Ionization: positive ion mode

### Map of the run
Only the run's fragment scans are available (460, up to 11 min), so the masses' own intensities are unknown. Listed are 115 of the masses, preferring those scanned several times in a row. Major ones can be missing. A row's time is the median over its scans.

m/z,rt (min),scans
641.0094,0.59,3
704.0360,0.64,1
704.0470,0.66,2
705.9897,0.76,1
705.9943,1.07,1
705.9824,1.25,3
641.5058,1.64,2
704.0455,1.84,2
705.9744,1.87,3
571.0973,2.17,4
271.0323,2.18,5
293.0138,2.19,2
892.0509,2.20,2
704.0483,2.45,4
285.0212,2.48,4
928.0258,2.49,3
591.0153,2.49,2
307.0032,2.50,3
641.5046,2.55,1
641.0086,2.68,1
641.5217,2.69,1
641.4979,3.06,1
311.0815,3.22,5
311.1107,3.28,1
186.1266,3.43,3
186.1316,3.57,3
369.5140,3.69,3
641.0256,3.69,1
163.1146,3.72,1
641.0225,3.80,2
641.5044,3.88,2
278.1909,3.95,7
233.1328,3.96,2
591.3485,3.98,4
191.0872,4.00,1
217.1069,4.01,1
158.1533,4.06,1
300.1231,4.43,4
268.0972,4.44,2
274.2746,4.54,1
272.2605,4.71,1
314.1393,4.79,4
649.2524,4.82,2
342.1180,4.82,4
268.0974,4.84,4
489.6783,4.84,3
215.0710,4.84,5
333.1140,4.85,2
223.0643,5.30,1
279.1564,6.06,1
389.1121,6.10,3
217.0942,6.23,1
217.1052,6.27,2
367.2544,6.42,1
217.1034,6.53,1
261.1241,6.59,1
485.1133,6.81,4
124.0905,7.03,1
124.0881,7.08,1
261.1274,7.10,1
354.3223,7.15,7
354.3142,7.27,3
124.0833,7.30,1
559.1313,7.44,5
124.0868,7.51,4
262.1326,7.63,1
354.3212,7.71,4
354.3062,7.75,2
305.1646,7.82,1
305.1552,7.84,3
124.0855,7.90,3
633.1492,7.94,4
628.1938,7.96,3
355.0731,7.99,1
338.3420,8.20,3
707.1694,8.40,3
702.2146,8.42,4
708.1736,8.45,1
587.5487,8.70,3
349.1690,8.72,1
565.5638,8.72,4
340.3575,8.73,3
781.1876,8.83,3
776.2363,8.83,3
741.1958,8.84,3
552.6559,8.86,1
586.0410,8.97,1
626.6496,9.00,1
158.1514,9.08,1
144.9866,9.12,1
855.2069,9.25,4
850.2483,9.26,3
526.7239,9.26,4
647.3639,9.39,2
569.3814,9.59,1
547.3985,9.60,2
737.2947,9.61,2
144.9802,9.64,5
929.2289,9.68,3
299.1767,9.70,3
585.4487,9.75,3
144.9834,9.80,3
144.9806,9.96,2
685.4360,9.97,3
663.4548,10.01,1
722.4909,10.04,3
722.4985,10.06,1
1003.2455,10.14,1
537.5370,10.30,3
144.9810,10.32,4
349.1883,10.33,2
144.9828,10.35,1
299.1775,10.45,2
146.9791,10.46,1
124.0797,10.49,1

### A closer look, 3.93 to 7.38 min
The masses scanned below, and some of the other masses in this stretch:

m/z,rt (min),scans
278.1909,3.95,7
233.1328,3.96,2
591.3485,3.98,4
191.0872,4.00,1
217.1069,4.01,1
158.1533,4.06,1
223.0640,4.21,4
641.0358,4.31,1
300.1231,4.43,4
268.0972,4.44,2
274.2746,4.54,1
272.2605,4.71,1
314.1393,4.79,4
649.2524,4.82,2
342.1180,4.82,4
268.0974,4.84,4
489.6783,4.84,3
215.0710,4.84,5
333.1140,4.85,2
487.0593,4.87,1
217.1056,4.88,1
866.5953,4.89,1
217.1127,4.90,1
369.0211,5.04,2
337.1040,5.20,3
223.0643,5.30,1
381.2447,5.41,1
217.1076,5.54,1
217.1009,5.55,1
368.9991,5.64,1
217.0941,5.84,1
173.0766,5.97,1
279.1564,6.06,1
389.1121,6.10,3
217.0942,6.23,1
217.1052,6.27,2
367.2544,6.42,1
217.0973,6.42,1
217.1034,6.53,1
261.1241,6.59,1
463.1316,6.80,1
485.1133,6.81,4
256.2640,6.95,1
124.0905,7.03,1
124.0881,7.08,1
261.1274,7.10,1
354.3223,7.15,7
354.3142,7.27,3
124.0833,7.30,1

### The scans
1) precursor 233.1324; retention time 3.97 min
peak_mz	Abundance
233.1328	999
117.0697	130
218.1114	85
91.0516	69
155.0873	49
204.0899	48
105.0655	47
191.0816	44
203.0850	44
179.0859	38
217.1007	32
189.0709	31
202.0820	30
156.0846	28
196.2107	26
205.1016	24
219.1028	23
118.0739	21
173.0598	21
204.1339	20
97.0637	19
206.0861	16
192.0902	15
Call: The ion is C18H17+. A better scan would help confirm this.

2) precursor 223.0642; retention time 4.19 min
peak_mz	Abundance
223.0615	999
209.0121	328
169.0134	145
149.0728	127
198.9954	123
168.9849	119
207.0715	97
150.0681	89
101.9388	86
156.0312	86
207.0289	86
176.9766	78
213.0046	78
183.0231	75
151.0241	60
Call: Reads as siloxane background ion. A better scan would help confirm this.

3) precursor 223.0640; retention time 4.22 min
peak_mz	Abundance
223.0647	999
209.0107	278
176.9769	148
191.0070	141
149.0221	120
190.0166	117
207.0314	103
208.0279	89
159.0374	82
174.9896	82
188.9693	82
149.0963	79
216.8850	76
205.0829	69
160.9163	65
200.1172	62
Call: Reads as siloxane background ion. A better scan would help confirm this.

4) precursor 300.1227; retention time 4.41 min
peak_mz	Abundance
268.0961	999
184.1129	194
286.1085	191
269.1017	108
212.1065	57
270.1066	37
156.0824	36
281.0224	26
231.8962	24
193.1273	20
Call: Mass differences fit CH4O to 268.0961. Candidate ion formulas, none certain: C17H18NO4+, score 0.23.

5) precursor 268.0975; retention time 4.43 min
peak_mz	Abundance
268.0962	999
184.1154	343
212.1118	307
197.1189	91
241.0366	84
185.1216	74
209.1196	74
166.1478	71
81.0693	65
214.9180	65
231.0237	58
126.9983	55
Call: The ion is C16H14NO3+. A better scan would help confirm this.

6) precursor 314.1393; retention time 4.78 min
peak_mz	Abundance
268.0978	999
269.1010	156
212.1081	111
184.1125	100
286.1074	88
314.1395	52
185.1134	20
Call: The ion is C18H20NO4+. A better scan would help confirm this.

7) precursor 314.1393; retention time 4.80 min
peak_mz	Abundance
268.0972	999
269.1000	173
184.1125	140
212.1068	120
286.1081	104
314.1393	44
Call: Likely Coumarin 314, CCOC(=O)c1cc2cc3c4c(c2oc1=O)CCCN4CCC3 (C18H19NO4, [M+H]+).
Candidates for C18H19NO4 [M+H]+, with the chance of each: Coumarin 314, CCOC(=O)c1cc2cc3c4c(c2oc1=O)CCCN4CCC3 90% | not listed 10%
Peak formulas, by exact mass: 314.1393 = C18H20NO4+ precursor | 286.1081 = C16H16NO4+ (loss of C2H4) | 268.0972 = C16H14NO3+ (loss of C2H6O) | 212.1068 = C14H14NO+ (loss of C4H6O3) | 184.1125 = C13H14N+ (loss of C5H6O4)

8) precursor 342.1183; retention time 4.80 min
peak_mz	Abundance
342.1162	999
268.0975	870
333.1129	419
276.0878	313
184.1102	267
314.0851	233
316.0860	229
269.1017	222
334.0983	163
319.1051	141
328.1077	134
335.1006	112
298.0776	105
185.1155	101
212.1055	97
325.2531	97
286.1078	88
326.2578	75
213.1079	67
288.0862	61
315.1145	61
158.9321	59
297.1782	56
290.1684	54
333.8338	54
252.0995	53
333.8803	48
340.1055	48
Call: Reads as metal adduct ion.

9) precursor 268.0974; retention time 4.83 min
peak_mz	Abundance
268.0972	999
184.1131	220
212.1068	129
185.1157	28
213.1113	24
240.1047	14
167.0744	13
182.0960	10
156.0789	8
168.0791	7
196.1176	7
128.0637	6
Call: The ion is C16H14NO3+. Possibly formed in the source.

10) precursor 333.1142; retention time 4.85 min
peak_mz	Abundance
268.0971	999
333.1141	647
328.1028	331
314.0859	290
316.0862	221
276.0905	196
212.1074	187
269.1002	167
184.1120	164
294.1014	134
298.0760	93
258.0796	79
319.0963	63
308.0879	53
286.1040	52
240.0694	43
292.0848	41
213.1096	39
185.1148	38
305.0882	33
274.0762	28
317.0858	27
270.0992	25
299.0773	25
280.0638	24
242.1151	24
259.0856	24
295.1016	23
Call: Reads as metal adduct ion.

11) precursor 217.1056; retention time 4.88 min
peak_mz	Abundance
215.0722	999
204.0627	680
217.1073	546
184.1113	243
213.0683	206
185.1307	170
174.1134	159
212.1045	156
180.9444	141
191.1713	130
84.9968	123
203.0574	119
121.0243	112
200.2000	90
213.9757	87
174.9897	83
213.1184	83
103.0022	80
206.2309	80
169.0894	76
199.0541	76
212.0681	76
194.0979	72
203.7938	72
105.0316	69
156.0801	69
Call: Small ions: 103.0022 C3H3O4+.

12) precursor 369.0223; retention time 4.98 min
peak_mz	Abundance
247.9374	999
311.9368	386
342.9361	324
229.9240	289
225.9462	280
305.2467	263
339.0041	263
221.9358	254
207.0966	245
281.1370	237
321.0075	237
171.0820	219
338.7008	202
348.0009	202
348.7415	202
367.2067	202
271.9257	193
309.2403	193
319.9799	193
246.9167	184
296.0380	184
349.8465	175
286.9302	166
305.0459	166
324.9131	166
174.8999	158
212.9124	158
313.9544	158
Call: Reads as inorganic or metal-containing ion.

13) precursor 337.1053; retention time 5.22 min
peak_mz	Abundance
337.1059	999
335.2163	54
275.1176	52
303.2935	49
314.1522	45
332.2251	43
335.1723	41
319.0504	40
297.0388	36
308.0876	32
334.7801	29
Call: Ion formula probably C18H18NaO5+. A better scan would help confirm this.

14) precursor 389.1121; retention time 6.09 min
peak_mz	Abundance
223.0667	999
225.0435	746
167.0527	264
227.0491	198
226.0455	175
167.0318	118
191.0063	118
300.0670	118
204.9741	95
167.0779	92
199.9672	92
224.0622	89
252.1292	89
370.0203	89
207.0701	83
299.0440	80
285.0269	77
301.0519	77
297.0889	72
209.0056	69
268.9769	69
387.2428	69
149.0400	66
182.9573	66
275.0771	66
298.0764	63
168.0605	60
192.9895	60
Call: Reads as siloxane background ion.

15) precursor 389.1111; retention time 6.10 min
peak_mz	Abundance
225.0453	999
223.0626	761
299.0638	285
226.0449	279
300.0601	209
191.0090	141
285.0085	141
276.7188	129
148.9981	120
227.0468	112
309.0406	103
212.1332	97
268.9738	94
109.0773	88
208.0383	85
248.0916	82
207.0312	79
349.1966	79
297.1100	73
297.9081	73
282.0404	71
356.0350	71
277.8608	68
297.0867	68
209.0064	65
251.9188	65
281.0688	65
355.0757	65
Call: Reads as siloxane background ion.

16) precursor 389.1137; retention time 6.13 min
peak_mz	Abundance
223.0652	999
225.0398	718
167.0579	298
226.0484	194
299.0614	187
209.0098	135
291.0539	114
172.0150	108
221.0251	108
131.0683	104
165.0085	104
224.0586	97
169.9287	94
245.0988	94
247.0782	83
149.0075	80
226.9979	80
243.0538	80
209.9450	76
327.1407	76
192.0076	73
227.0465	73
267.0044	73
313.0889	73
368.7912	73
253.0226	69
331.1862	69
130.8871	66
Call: Ion formula probably C22H17N2O5+. Much of the strong signal is not assigned to this ion.

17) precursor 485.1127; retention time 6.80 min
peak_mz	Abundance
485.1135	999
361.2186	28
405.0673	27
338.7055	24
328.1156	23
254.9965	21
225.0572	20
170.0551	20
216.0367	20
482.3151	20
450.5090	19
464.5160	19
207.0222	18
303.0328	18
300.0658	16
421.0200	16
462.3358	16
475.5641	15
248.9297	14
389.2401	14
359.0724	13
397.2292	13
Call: Ion formula probably C23H21F3N2NaO3S+. Another ion of the same compound would help confirm this.

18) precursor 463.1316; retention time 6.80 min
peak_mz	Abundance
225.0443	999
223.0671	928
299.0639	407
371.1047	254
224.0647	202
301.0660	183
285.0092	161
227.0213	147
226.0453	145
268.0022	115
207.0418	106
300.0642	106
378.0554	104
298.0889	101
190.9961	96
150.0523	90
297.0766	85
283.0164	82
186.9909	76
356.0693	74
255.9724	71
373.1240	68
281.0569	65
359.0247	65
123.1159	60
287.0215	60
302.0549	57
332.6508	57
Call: Reads as siloxane background ion.

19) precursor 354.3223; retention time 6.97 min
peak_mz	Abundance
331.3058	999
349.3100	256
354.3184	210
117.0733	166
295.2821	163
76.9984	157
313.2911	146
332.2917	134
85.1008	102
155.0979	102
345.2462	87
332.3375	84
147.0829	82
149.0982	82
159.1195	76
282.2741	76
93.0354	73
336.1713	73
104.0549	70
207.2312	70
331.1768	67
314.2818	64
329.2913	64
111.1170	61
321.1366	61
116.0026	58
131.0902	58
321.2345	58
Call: Small ions: 111.1170 C8H15+, 85.1008 C6H13+.

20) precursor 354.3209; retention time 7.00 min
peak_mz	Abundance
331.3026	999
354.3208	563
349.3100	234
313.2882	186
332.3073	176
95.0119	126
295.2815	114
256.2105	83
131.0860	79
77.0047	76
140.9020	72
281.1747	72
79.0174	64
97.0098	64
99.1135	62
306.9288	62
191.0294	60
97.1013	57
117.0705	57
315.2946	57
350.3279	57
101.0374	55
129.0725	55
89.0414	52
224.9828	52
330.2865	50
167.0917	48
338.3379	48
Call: Small ions: 131.0860 C10H11+, 97.1013 C7H13+, 95.0119 C5H3O2+, 79.0174 C5H3O+.

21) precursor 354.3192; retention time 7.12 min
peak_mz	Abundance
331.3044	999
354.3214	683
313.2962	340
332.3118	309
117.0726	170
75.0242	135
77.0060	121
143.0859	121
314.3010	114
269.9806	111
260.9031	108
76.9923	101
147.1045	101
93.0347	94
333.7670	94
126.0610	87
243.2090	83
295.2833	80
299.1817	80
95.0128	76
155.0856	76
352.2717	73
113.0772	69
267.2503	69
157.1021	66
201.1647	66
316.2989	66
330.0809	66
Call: Small ions: 143.0859 C11H11+, 95.0128 C5H3O2+.

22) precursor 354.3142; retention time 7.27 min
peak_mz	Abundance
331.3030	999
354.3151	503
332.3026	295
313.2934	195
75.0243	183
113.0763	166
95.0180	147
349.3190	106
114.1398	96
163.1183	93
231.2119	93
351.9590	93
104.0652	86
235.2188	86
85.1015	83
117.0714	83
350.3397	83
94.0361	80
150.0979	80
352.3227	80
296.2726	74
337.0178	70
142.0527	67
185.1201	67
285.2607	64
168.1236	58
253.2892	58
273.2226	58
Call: Small ions: 85.1015 C6H13+.

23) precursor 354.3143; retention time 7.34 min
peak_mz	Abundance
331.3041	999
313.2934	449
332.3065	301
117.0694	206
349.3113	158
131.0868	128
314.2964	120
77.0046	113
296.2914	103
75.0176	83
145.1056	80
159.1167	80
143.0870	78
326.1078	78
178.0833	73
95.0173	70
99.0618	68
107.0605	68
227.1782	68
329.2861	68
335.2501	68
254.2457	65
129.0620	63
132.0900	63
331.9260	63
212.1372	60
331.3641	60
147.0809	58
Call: Small ions: 159.1167 C12H15+, 117.0694 C9H9+, 107.0605 C6H7N2+.

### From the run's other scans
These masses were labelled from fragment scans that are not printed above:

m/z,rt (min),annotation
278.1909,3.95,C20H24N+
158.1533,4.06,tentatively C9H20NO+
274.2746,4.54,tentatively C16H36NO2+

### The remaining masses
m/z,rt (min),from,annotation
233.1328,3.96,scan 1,probably C18H17+
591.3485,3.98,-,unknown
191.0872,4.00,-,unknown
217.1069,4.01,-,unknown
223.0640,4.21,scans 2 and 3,probably a siloxane background ion
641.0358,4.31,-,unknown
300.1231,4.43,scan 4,unknown
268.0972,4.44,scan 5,probably C16H14NO3+
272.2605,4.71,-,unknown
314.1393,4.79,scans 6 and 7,"likely Coumarin 314, C18H19NO4 [M+H]+, usually a lab contaminant"
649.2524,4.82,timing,"probably [2M+Na]+ of the molecule that gives 314.1393 (likely Coumarin 314), usually a lab contaminant"
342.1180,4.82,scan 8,probably a metal adduct ion
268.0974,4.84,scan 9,probably C16H14NO3+
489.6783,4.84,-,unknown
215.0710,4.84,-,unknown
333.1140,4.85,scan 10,probably a metal adduct ion
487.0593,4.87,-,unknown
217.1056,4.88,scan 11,unknown
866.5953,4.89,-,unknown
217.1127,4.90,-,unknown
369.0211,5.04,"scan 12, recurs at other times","probably an inorganic or metal-containing ion (perhaps background, or a peak's tail)"
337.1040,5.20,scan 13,tentatively C18H18NaO5+
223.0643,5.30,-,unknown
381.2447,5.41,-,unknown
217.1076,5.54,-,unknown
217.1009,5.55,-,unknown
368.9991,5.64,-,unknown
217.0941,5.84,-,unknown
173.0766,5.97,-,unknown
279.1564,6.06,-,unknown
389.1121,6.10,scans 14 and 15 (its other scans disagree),probably a siloxane background ion
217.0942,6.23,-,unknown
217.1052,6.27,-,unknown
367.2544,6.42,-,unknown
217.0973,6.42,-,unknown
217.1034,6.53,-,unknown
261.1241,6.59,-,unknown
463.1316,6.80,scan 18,probably a siloxane background ion
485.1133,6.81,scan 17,tentatively C23H21F3N2NaO3S+
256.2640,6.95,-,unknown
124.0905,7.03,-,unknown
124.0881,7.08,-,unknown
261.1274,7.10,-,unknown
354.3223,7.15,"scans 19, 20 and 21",unknown
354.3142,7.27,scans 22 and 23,unknown
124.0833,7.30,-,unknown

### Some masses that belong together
- At 4.79 min, 2 masses probably come from one molecule, likely Coumarin 314 (C18H19NO4), usually a lab contaminant: 314.1393 [M+H]+ and 649.2524 [2M+Na]+.